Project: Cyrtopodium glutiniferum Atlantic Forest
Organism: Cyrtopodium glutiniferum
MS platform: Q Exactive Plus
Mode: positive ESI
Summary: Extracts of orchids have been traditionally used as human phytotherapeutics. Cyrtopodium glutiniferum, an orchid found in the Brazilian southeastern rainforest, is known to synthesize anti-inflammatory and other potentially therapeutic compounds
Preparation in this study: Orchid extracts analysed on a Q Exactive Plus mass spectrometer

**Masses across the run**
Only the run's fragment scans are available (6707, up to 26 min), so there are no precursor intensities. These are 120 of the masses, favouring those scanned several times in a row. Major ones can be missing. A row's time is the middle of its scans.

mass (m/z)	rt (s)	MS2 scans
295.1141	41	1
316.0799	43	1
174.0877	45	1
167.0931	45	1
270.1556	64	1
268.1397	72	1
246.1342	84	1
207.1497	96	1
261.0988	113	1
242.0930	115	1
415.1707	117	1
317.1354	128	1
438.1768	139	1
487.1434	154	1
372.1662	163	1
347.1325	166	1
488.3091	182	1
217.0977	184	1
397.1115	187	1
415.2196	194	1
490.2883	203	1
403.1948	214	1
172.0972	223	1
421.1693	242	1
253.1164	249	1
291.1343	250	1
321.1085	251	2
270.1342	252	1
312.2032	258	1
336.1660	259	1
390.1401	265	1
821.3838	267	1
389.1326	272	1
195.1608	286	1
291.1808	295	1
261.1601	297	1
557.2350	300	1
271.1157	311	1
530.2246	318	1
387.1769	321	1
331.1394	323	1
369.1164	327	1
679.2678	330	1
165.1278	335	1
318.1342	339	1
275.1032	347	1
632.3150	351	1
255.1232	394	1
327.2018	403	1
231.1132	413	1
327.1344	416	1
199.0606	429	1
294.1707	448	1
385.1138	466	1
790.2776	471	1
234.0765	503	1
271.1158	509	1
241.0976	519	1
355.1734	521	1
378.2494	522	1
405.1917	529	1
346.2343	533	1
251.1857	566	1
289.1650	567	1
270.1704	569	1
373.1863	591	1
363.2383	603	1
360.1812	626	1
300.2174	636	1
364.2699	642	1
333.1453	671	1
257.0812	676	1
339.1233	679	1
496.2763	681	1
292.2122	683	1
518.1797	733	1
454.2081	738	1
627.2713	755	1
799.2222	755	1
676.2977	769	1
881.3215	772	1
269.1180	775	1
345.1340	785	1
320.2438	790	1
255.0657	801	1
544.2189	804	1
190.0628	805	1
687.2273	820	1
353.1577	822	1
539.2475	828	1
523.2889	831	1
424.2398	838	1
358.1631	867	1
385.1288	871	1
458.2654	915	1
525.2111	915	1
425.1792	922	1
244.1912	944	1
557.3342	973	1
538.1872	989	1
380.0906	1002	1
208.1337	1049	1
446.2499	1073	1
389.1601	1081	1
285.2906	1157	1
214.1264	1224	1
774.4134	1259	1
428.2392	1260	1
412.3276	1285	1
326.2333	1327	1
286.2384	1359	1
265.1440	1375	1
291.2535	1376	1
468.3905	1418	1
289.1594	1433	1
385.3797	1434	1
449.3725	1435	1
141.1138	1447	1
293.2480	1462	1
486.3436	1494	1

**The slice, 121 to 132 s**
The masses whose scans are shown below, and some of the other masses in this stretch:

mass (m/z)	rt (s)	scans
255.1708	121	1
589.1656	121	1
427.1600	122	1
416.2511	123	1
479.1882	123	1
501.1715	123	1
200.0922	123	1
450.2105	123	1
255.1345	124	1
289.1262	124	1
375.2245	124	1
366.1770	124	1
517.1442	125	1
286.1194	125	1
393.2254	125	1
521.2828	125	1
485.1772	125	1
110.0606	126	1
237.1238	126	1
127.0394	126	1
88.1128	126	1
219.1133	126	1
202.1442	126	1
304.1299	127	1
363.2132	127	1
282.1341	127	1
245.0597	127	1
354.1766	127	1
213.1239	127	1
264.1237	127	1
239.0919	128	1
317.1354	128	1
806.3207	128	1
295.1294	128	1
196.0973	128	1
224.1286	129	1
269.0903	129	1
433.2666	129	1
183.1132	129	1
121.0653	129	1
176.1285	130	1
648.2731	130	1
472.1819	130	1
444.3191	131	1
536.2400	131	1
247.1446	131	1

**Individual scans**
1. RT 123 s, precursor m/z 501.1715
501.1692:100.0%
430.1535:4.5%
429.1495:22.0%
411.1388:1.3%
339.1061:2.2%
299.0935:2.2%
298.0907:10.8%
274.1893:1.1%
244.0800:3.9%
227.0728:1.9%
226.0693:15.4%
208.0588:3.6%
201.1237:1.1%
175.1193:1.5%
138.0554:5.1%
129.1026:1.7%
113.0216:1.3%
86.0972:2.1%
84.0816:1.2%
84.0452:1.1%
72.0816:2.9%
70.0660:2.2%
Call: [M+Na]+ of C19H30N2O12, probably (NAG)(anNAM)-None, CC(=O)NC1C(OC2C3COC(O3)C(NC(C)=O)C2OC(C)C(=O)O)OC(CO)C(O)C1O. Confidence 0.74.
Peaks:
  501.1692 = C19H30N2NaO12+ precursor
  429.1495 = C16H26N2NaO10+ (loss of C3H4O2)
  411.1388 = C16H24N2NaO9+ (loss of C3H6O3)
  298.0907 = C11H17NNaO7+
  244.0800 = C8H15NNaO6+
  226.0693 = C8H13NNaO5+
  208.0588 = C8H11NNaO4+
  201.1237 = C9H17N2O3+
  138.0554 = C7H8NO2+
  129.1026 = C6H13N2O+
  113.0216 = C3H6NaO3+
  86.0972 = C5H12N+
  84.0816 = C5H10N+
  84.0452 = C4H6NO+
  72.0816 = C4H10N+
  70.0660 = C4H8N+
Candidates for C19H30N2O12 [M+Na]+, with the chance of each:
  (NAG)(anNAM)-None, CC(=O)NC1C(OC2C3COC(O3)C(NC(C)=O)C2OC(C)C(=O)O)OC(CO)C(O)C1O 74%
  something else 26%

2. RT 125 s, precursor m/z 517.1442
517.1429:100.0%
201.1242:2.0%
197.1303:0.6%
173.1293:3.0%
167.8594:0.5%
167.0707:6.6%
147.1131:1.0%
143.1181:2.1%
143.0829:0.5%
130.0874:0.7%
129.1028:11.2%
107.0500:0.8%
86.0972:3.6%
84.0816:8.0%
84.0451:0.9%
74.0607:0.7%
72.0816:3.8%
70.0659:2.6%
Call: Elutes with scan 1, and the two masses fit one molecule, C19H30N2O12, as [M+Na]+ there and [M+K]+ here. The ion is then C19H30KN2O12+.
Peaks:
  517.1429 = C19H30KN2O12+ precursor
  201.1242 = C9H17N2O3+
  197.1303 = C10H17N2O2+
  173.1293 = C8H17N2O2+
  167.0707 = C9H11O3+
  147.1131 = C6H15N2O2+
  143.1181 = C7H15N2O+
  143.0829 = C6H11N2O2+
  130.0874 = C6H12NO2+
  129.1028 = C6H13N2O+
  107.0500 = C7H7O+
  86.0972 = C5H12N+
  84.0816 = C5H10N+
  84.0451 = C4H6NO+
  74.0607 = C3H8NO+
  72.0816 = C4H10N+
  70.0659 = C4H8N+

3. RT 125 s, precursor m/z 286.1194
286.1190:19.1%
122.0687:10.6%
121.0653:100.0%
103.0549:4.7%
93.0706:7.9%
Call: Best ion formula, uncertain: C15H16N3O3+. Confidence 0.86.
Peaks:
  286.1190 = C15H16N3O3+ precursor
  121.0653 = C8H9O+ (loss of C7H7N3O2)
  103.0549 = C8H7+ (loss of C7H9N3O3)
  93.0706 = C7H9+ (loss of C8H7N3O3)

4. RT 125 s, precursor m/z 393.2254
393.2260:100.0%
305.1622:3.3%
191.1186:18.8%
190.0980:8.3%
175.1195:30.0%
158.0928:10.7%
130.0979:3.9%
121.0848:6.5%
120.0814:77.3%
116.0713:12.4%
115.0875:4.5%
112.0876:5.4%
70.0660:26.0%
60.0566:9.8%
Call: [M+H]+ of C18H28N6O4; a weak lead is Ala-Phe-Arg, CC(N)C(=O)NC(Cc1ccccc1)C(=O)NC(CCCN=C(N)N)C(=O)O or something close to it. Confidence 0.52. Class: Polypeptides.
Peaks:
  393.2260 = C18H29N6O4+ precursor
  305.1622 = C15H21N4O3+ (loss of C3H8N2O)
  191.1186 = C11H15N2O+
  190.0980 = C10H12N3O+
  175.1195 = C6H15N4O2+
  158.0928 = C6H12N3O2+
  130.0979 = C5H12N3O+
  120.0814 = C8H10N+
  116.0713 = C5H10NO2+
  115.0875 = C5H11N2O+
  112.0876 = C5H10N3+
  70.0660 = C4H8N+
Candidates for C18H28N6O4 [M+H]+, with the chance of each:
  Ala-Phe-Arg, CC(N)C(=O)NC(Cc1ccccc1)C(=O)NC(CCCN=C(N)N)C(=O)O 35%
  Phe-Ala-Arg, CC(NC(=O)C(N)Cc1ccccc1)C(=O)NC(CCCNC(=N)N)C(=O)O 13%
  something else 52%

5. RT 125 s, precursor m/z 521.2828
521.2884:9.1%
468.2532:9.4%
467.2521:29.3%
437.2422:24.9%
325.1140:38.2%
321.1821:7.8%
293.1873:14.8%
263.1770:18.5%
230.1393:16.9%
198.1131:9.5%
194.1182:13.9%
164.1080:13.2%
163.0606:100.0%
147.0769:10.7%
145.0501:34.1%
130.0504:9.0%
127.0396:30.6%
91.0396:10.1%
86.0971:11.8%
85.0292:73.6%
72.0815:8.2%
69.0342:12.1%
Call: Best ion formula, uncertain: C22H41N4O10+. Confidence 0.59.
Peaks:
  521.2884 = C22H41N4O10+ precursor
  467.2521 = C22H35N4O7+ (loss of 3 H2O)
  437.2422 = C21H33N4O6+
  325.1140 = C12H21O10+ (loss of C10H20N4)
  293.1873 = C16H25N2O3+
  263.1770 = C15H23N2O2+
  230.1393 = C11H20NO4+
  198.1131 = C10H16NO3+
  194.1182 = C11H16NO2+
  164.1080 = C10H14NO+
  163.0606 = C6H11O5+
  147.0769 = C5H11N2O3+
  145.0501 = C6H9O4+
  130.0504 = C5H8NO3+
  127.0396 = C6H7O3+
  91.0396 = C3H7O3+
  86.0971 = C5H12N+
  85.0292 = C4H5O2+
  72.0815 = C4H10N+
  69.0342 = C4H5O+

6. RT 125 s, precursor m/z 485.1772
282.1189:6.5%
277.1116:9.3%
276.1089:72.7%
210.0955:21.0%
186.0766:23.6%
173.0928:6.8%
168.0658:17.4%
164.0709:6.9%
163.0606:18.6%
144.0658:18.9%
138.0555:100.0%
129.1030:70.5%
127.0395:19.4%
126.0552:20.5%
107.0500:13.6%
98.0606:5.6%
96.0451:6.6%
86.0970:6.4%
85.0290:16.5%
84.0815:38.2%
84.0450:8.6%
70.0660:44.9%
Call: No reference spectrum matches. Formula: undetermined. Low-mass fragments fit 173.0928 C7H13N2O3+, 138.0555 C7H8NO2+, 129.1030 C6H13N2O+, 127.0395 C6H7O3+, 126.0552 C6H8NO2+, 107.0500 C7H7O+, 98.0606 C5H8NO+, 96.0451 C5H6NO+, 86.0970 C5H12N+, 85.0290 C4H5O2+, 84.0815 C5H10N+, 84.0450 C4H6NO+, 70.0660 C4H8N+. Possible markers: 84.0815 (lysine or pipecolate immonium), 70.0660 (proline immonium).

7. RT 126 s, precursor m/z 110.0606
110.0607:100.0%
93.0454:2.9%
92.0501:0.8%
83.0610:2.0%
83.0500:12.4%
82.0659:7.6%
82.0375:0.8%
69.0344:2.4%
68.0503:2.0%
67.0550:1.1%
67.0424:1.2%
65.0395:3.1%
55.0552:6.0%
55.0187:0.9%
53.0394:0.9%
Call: The ion is C6H8NO+. Confidence 0.95.
Peaks:
  110.0607 = C6H8NO+ precursor
  92.0501 = C6H6N+ (loss of H2O)
  83.0500 = C5H7O+ (loss of HCN)
  82.0659 = C5H8N+ (loss of CO)
  69.0344 = C4H5O+ (loss of C2H3N)
  68.0503 = C4H6N+ (loss of C2H2O)
  67.0550 = C5H7+ (loss of HNCO)
  65.0395 = C5H5+ (loss of CH3NO)
  55.0552 = C4H7+ (loss of C2HNO)
  55.0187 = C3H3O+ (loss of C3H5N)
  53.0394 = C4H5+ (loss of C2H3NO)

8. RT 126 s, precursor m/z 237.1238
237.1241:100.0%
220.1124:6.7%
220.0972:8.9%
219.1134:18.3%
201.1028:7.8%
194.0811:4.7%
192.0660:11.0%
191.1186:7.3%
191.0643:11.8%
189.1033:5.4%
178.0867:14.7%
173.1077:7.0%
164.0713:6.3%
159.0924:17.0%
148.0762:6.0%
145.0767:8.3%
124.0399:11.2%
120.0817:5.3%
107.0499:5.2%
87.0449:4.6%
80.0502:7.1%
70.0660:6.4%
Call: The ion is C12H17N2O3+. Confidence 0.99.
Peaks:
  237.1241 = C12H17N2O3+ precursor
  220.0972 = C12H14NO3+ (loss of NH3)
  219.1134 = C12H15N2O2+ (loss of H2O)
  201.1028 = C12H13N2O+ (loss of 2 H2O)
  192.0660 = C10H10NO3+ (loss of C2H7N)
  191.1186 = C11H15N2O+ (loss of CH2O2)
  189.1033 = C11H13N2O+ (loss of CH4O2)
  178.0867 = C10H12NO2+ (loss of C2H5NO)
  173.1077 = C11H13N2+ (loss of CH2O2 + H2O)
  164.0713 = C9H10NO2+ (loss of C3H7NO)
  159.0924 = C10H11N2+ (loss of C2H6O3)
  148.0762 = C9H10NO+ (loss of C3H7NO2)
  145.0767 = C9H9N2+ (loss of C3H8O3)
  124.0399 = C6H6NO2+ (loss of C6H11NO)
  120.0817 = C8H10N+ (loss of C4H7NO3)
  107.0499 = C7H7O+ (loss of C5H10N2O2)
  87.0449 = C4H7O2+ (loss of C8H10N2O)
  80.0502 = C5H6N+ (loss of C7H11NO3)
  70.0660 = C4H8N+ (loss of C8H9NO3)

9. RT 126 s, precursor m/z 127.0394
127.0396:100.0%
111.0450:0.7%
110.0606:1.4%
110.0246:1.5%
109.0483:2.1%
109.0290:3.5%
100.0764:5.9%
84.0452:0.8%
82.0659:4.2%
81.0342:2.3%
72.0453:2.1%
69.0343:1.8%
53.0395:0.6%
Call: The ion is C6H7O3+. A better scan would help confirm this.

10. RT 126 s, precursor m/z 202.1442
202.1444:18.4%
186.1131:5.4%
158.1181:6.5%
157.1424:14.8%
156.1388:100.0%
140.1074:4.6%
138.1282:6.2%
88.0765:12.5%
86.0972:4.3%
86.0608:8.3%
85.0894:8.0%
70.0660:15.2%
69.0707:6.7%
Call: Likely formula C10H19NO3 ([M+H]+, ion C10H20NO3+). Confidence 0.96. Class: Carboxylic acids and derivatives.
Peaks:
  202.1444 = C10H20NO3+ precursor
  186.1131 = C9H16NO3+ (loss of CH4)
  158.1181 = C8H16NO2+ (loss of C2H4O)
  156.1388 = C9H18NO+ (loss of CH2O2)
  140.1074 = C8H14NO+ (loss of C2H6O2)
  138.1282 = C9H16N+ (loss of CH2O2 + H2O)
  88.0765 = C4H10NO+ (loss of C6H10O2)
  86.0972 = C5H12N+ (loss of C5H8O3)
  86.0608 = C4H8NO+ (loss of C6H12O2)
  70.0660 = C4H8N+ (loss of C6H12O3)
  69.0707 = C5H9+ (loss of C5H11NO3)
Candidates for C10H19NO3 [M+H]+, with the chance of each:
  CC(=O)C(C)NC(CC(C)C)C(=O)O (in silico) 8%
  CCC(C)C(NC(C)C(C)=O)C(=O)O (in silico) 7%
  something else 85%

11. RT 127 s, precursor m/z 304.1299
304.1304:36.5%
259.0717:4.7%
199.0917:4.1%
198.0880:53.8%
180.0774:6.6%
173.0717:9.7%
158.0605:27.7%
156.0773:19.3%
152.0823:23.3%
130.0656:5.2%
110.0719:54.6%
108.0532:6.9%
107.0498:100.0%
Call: Likely formula C15H17N3O4 ([M+H]+, ion C15H18N3O4+). Confidence 0.93. Class: Carboxylic acids and derivatives.
Peaks:
  304.1304 = C15H18N3O4+ precursor
  198.0880 = C8H12N3O3+ (loss of C7H6O)
  180.0774 = C8H10N3O2+ (loss of C7H8O2)
  173.0717 = C10H9N2O+ (loss of C5H9NO3)
  158.0605 = C10H8NO+ (loss of C5H10N2O3)
  156.0773 = C6H10N3O2+ (loss of C9H8O2)
  152.0823 = C7H10N3O+ (loss of C8H8O3)
  130.0656 = C9H8N+ (loss of C6H10N2O4)
  110.0719 = C5H8N3+ (loss of C10H10O4)
  107.0498 = C7H7O+ (loss of C8H11N3O3)

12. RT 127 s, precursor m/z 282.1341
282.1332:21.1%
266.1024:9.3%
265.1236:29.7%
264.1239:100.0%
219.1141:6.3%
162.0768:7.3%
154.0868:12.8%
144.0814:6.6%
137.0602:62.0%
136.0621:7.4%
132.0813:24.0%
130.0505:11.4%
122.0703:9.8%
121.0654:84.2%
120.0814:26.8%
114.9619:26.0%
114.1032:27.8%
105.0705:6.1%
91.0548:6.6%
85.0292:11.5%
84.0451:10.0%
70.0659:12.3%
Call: The ion is C14H20NO5+. Confidence 0.99.
Peaks:
  282.1332 = C14H20NO5+ precursor
  264.1239 = C14H18NO4+ (loss of H2O)
  162.0768 = C6H12NO4+ (loss of C8H8O)
  154.0868 = C8H12NO2+ (loss of C6H8O3)
  144.0814 = C10H10N+ (loss of C4H10O5)
  137.0602 = C8H9O2+ (loss of C6H11NO3)
  136.0621 = C4H10NO4+ (loss of C10H10O)
  132.0813 = C9H10N+ (loss of C5H10O5)
  130.0505 = C5H8NO3+ (loss of C9H12O2)
  121.0654 = C8H9O+ (loss of C6H11NO4)
  120.0814 = C8H10N+ (loss of C6H10O5)
  105.0705 = C8H9+ (loss of C6H11NO5)
  91.0548 = C7H7+ (loss of C7H13NO5)
  85.0292 = C4H5O2+ (loss of C10H15NO3)
  84.0451 = C4H6NO+ (loss of C10H14O4)
  70.0659 = C4H8N+
Candidates for C14H19NO5 [M+H]+, with the chance of each:
  O=C(O)CCCC(NCCc1ccc(O)cc1)C(=O)O 10%
  something else 90%

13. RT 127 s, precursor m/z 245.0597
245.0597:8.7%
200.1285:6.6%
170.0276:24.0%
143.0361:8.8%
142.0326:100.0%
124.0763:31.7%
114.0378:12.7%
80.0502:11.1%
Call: Likely formula C9H12N2O4S ([M+H]+, ion C9H13N2O4S+). Confidence 0.87. Class: Carboxylic acids and derivatives.
Peaks:
  245.0597 = C9H13N2O4S+ precursor
  170.0276 = C7H8NO2S+ (loss of C2H5NO2)
  142.0326 = C6H8NOS+ (loss of C3H5NO3)
  124.0763 = C7H10NO+ (loss of C2H3NO3S)
  114.0378 = C5H8NS+ (loss of C4H5NO4)
  80.0502 = C5H6N+ (loss of C4H7NO4S)

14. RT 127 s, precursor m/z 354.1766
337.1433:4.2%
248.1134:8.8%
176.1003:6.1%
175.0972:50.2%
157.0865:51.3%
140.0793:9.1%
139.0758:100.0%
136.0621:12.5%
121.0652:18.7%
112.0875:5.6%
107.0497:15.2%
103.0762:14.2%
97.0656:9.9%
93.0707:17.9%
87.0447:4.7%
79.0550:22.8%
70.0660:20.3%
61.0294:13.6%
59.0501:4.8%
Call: The ion is C14H28NO9+. Confidence 0.98.
Peaks:
  248.1134 = C10H18NO6+ (loss of C4H10O3)
  175.0972 = C8H15O4+ (loss of C6H13NO5)
  157.0865 = C8H13O3+ (loss of C6H15NO6)
  139.0758 = C8H11O2+
  121.0652 = C8H9O+
  107.0497 = C7H7O+
  103.0762 = C5H11O2+
  97.0656 = C6H9O+
  93.0707 = C7H9+
  87.0447 = C4H7O2+
  79.0550 = C6H7+
  61.0294 = C2H5O2+
  59.0501 = C3H7O+

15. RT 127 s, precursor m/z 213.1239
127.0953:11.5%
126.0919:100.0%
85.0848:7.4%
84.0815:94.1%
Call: The ion is C10H17N2O3+. Possibly formed in the source. Confidence 0.99.
Peaks:
  126.0919 = C7H12NO+ (loss of C3H5NO2)
  84.0815 = C5H10N+ (loss of C5H7NO3)

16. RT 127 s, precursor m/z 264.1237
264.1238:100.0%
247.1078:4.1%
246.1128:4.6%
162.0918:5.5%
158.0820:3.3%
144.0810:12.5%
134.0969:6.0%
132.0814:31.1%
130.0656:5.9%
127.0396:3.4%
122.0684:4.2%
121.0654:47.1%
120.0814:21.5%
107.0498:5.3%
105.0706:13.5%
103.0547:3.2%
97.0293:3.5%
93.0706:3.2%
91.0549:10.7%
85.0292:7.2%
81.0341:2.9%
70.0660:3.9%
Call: The ion is C14H18NO4+. Confidence 0.99.
Peaks:
  264.1238 = C14H18NO4+ precursor
  162.0918 = C10H12NO+ (loss of C4H6O3)
  158.0820 = C7H12NO3+ (loss of C7H6O)
  144.0810 = C10H10N+ (loss of C4H8O4)
  134.0969 = C9H12N+ (loss of C5H6O4)
  132.0814 = C9H10N+ (loss of C5H8O4)
  130.0656 = C9H8N+ (loss of C5H10O4)
  127.0396 = C6H7O3+ (loss of C8H11NO)
  121.0654 = C8H9O+ (loss of C6H9NO3)
  120.0814 = C8H10N+ (loss of C6H8O4)
  107.0498 = C7H7O+ (loss of C7H11NO3)
  105.0706 = C8H9+ (loss of C6H9NO4)
  103.0547 = C8H7+ (loss of C6H11NO4)
  97.0293 = C5H5O2+ (loss of C9H13NO2)
  93.0706 = C7H9+ (loss of C7H9NO4)
  91.0549 = C7H7+ (loss of C7H11NO4)
  85.0292 = C4H5O2+ (loss of C10H13NO2)
  81.0341 = C5H5O+ (loss of C9H13NO3)
  70.0660 = C4H8N+ (loss of C10H10O4)

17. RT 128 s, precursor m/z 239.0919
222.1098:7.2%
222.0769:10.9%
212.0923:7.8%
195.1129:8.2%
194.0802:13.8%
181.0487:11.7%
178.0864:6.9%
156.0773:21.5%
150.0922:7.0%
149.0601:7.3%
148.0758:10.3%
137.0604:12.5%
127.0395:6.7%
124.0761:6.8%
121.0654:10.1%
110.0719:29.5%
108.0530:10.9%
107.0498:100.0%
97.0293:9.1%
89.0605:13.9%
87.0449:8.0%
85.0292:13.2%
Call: Best ion formula, uncertain: C12H15O5+. Confidence 0.86.
Peaks:
  149.0601 = C9H9O2+ (loss of C3H6O3)
  137.0604 = C8H9O2+ (loss of C4H6O3)
  127.0395 = C6H7O3+ (loss of C6H8O2)
  121.0654 = C8H9O+ (loss of C4H6O4)
  107.0498 = C7H7O+ (loss of C5H8O4)
  97.0293 = C5H5O2+ (loss of C7H10O3)
  89.0605 = C4H9O2+ (loss of C8H6O3)
  87.0449 = C4H7O2+ (loss of C8H8O3)
  85.0292 = C4H5O2+ (loss of C8H10O3)

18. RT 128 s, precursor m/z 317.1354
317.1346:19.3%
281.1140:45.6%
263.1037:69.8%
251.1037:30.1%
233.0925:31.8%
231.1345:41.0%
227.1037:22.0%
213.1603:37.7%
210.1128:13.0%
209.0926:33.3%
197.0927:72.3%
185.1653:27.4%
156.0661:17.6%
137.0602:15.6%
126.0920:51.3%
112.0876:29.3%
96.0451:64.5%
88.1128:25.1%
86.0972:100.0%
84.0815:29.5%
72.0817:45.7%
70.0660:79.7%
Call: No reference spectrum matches. Formula: undetermined. Mass differences fit 3 H2O to 263.1037, C3H2O3 to 231.1345. Low-mass fragments fit 156.0661 C7H10NO3+, 126.0920 C7H12NO+, 112.0876 C5H10N3+, 96.0451 C5H6NO+, 88.1128 C5H14N+, 86.0972 C5H12N+, 84.0815 C5H10N+. Possible markers: 86.0972 (leucine or isoleucine immonium), 84.0815 (lysine or pipecolate immonium).

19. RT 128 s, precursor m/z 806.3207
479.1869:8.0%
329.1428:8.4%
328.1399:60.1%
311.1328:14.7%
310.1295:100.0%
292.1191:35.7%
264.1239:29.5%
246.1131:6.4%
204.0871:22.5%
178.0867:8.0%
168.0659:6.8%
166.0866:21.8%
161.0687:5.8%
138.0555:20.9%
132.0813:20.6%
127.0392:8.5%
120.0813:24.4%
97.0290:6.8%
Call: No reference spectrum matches. Formula: undetermined. Low-mass fragments fit 138.0555 C7H8NO2+, 132.0813 C9H10N+, 127.0392 C6H7O3+, 120.0813 C8H10N+, 97.0290 C5H5O2+. Possible markers: 120.0813 (phenylalanine immonium).

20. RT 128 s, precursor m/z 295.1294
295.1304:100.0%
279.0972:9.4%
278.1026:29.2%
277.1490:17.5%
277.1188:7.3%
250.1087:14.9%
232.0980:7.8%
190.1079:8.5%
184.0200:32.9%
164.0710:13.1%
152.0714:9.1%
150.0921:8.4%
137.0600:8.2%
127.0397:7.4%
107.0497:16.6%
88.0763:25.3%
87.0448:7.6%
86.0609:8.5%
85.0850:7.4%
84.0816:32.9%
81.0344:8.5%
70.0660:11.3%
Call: Best ion formula, uncertain: C14H19N2O5+. A better scan would help confirm this. Confidence 0.75.
Peaks:
  295.1304 = C14H19N2O5+ precursor
  250.1087 = C13H16NO4+ (loss of CH3NO)
  232.0980 = C13H14NO3+ (loss of CH5NO2)
  190.1079 = C8H16NO4+ (loss of C6H3NO)
  164.0710 = C9H10NO2+ (loss of C5H9NO3)
  152.0714 = C8H10NO2+ (loss of C6H9NO3)
  150.0921 = C9H12NO+ (loss of C5H7NO4)
  137.0600 = C8H9O2+ (loss of C6H10N2O3)
  127.0397 = C6H7O3+ (loss of C8H12N2O2)
  107.0497 = C7H7O+ (loss of C7H12N2O4)
  88.0763 = C4H10NO+
  87.0448 = C4H7O2+
  86.0609 = C4H8NO+
  84.0816 = C5H10N+
  81.0344 = C5H5O+
  70.0660 = C4H8N+

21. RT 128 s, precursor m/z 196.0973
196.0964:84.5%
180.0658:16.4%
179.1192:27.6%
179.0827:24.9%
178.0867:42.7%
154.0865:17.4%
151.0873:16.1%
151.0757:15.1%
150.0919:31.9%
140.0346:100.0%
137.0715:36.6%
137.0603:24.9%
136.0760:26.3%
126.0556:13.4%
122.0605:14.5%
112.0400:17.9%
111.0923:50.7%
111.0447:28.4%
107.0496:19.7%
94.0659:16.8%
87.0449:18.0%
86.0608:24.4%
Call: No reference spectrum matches. Formula: undetermined. Mass differences fit H2O to 178.0867, CH2O2 to 150.0919, C4H8 to 140.0346, C2H4O2 to 136.0760. Low-mass fragments fit 151.0873 C8H11N2O+, 150.0919 C9H12NO+, 140.0346 C6H6NO3+, 137.0715 C7H9N2O+, 136.0760 C8H10NO+, 126.0556 C6H8NO2+, 122.0605 C7H8NO+, 112.0400 C5H6NO2+, 111.0447 C6H7O2+, 107.0496 C7H7O+, 94.0659 C6H8N+, 87.0449 C4H7O2+, 86.0608 C4H8NO+. Possible markers: 136.0760 (tyrosine immonium).

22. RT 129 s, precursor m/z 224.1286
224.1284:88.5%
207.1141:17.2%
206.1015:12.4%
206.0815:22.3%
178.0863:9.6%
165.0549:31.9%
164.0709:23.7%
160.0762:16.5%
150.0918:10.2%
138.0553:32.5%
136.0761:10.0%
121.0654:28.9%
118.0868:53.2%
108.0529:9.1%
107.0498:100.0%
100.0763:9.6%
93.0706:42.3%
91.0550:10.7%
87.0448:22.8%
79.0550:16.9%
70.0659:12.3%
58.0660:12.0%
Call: The ion is C12H18NO3+. Confidence 1.00.
Peaks:
  224.1284 = C12H18NO3+ precursor
  178.0863 = C10H12NO2+ (loss of C2H6O)
  165.0549 = C9H9O3+ (loss of C3H9N)
  164.0709 = C9H10NO2+ (loss of C3H8O)
  160.0762 = C10H10NO+
  150.0918 = C9H12NO+ (loss of C3H6O2)
  138.0553 = C7H8NO2+ (loss of C5H10O)
  136.0761 = C8H10NO+ (loss of C4H8O2)
  121.0654 = C8H9O+ (loss of C4H9NO2)
  118.0868 = C5H12NO2+ (loss of C7H6O)
  107.0498 = C7H7O+ (loss of C5H11NO2)
  100.0763 = C5H10NO+ (loss of C7H8O2)
  93.0706 = C7H9+ (loss of C5H9NO3)
  91.0550 = C7H7+ (loss of C5H11NO3)
  87.0448 = C4H7O2+ (loss of C8H11NO)
  79.0550 = C6H7+ (loss of C6H11NO3)
  70.0659 = C4H8N+ (loss of C8H10O3)
  58.0660 = C3H8N+ (loss of C9H10O3)

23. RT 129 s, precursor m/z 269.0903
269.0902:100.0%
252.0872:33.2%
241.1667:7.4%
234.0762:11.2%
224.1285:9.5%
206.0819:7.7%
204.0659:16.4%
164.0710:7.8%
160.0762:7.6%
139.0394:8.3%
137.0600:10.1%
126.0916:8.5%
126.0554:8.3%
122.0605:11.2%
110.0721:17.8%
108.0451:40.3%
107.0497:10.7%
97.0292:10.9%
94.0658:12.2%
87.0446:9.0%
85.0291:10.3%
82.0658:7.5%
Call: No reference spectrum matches. Formula: undetermined. Low-mass fragments fit 160.0762 C10H10NO+, 139.0394 C7H7O3+, 126.0916 C7H12NO+, 126.0554 C6H8NO2+, 122.0605 C7H8NO+, 110.0721 C5H8N3+, 108.0451 C6H6NO+, 107.0497 C7H7O+, 97.0292 C5H5O2+, 94.0658 C6H8N+, 87.0446 C4H7O2+, 85.0291 C4H5O2+, 82.0658 C5H8N+. Possible markers: 110.0721 (histidine immonium).

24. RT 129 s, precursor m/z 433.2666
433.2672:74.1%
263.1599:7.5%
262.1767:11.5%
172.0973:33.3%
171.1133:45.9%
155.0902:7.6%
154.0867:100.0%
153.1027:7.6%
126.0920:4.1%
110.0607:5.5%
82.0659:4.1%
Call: Best ion formula, uncertain: C19H37N4O7+. Confidence 0.53.
Peaks:
  433.2672 = C19H37N4O7+ precursor
  262.1767 = C11H24N3O4+ (loss of C8H13NO3)
  172.0973 = C8H14NO3+
  171.1133 = C8H15N2O2+
  154.0867 = C8H12NO2+
  153.1027 = C8H13N2O+
  126.0920 = C7H12NO+
  110.0607 = C6H8NO+
  82.0659 = C5H8N+

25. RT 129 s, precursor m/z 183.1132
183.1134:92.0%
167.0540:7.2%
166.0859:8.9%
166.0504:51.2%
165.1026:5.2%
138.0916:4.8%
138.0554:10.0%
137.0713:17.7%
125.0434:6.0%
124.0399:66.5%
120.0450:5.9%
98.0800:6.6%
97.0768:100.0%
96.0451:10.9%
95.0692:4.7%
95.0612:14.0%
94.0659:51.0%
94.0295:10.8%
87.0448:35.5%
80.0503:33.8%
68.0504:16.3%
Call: The ion is C9H15N2O2+. Confidence 0.97.
Peaks:
  183.1134 = C9H15N2O2+ precursor
  165.1026 = C9H13N2O+ (loss of H2O)
  138.0916 = C8H12NO+ (loss of CH3NO)
  138.0554 = C7H8NO2+ (loss of C2H7N)
  137.0713 = C7H9N2O+ (loss of C2H6O)
  124.0399 = C6H6NO2+ (loss of C3H9N)
  120.0450 = C7H6NO+
  97.0768 = C5H9N2+ (loss of C4H6O2)
  96.0451 = C5H6NO+ (loss of C4H9NO)
  95.0612 = C5H7N2+ (loss of C4H8O2)
  94.0659 = C6H8N+ (loss of C3H7NO2)
  94.0295 = C5H4NO+ (loss of C4H11NO)
  87.0448 = C4H7O2+ (loss of C5H8N2)
  80.0503 = C5H6N+ (loss of C4H9NO2)
  68.0504 = C4H6N+ (loss of C5H9NO2)

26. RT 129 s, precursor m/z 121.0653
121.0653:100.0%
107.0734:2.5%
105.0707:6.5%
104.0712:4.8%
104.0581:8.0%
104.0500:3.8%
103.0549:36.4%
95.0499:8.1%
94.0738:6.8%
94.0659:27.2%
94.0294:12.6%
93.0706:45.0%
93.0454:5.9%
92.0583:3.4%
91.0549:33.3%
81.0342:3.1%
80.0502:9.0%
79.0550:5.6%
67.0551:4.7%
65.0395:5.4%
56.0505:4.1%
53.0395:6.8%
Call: The ion is C8H9O+. Confidence 1.00.
Peaks:
  121.0653 = C8H9O+ precursor
  103.0549 = C8H7+ (loss of H2O)
  95.0499 = C6H7O+ (loss of C2H2)
  93.0706 = C7H9+ (loss of CO)
  91.0549 = C7H7+ (loss of CH2O)
  81.0342 = C5H5O+ (loss of C3H4)
  79.0550 = C6H7+ (loss of C2H2O)
  67.0551 = C5H7+ (loss of C3H2O)
  65.0395 = C5H5+ (loss of C3H4O)
  53.0395 = C4H5+ (loss of C4H4O)

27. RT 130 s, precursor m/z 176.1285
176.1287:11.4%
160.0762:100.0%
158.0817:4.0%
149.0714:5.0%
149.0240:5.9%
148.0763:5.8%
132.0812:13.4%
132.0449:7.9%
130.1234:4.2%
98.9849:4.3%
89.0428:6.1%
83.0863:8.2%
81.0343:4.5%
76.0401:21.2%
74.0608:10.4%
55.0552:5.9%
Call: Likely formula C8H17NO3 ([M+H]+, ion C8H18NO3+). Much of the strong signal is not assigned to this ion.

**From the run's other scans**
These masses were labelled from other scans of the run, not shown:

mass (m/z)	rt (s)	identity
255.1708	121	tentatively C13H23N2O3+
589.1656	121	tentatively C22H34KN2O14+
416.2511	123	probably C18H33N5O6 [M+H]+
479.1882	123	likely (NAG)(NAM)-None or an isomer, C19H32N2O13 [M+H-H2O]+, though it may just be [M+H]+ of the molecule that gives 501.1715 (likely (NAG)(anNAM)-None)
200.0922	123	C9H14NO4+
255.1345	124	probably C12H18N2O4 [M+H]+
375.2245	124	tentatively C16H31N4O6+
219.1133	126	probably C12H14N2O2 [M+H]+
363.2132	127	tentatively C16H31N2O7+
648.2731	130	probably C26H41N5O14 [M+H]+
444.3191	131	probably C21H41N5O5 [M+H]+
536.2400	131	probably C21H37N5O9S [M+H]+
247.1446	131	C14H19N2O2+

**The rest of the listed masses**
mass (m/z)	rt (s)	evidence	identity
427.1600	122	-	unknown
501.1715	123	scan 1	likely (NAG)(anNAM)-None, C19H30N2O12 [M+Na]+
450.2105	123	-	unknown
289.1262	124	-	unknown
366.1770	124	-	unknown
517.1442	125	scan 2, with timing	probably [M+K]+ of the molecule that gives 501.1715 (likely (NAG)(anNAM)-None)
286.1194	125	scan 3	tentatively C15H16N3O3+
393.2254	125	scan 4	tentatively Ala-Phe-Arg or an isomer, C18H28N6O4 [M+H]+
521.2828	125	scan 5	tentatively C22H41N4O10+
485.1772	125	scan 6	unknown
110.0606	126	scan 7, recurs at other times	C6H8NO+ (perhaps background, or a peak's tail)
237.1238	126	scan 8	C12H17N2O3+
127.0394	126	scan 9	probably C6H7O3+
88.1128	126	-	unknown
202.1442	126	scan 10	probably C10H19NO3 [M+H]+
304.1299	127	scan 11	probably C15H17N3O4 [M+H]+
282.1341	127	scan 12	C14H20NO5+
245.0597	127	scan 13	probably C9H12N2O4S [M+H]+
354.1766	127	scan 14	C14H28NO9+
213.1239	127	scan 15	C10H17N2O3+
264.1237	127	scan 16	C14H18NO4+
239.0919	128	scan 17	tentatively C12H15O5+
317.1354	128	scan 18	unknown
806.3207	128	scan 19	unknown
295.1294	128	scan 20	tentatively C14H19N2O5+
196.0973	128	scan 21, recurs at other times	unknown (perhaps background, or a peak's tail)
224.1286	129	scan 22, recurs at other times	C12H18NO3+ (perhaps background, or a peak's tail)
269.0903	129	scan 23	unknown
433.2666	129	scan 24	tentatively C19H37N4O7+
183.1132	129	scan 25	C9H15N2O2+
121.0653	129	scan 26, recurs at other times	C8H9O+ (perhaps background, or a peak's tail)
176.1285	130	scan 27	probably C8H17NO3 [M+H]+ (the spectrum may be mixed)
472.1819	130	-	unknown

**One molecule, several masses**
- At 123 s, 2 masses probably come from one molecule, likely (NAG)(anNAM)-None (C19H30N2O12): 501.1715 [M+Na]+ and 517.1442 [M+K]+.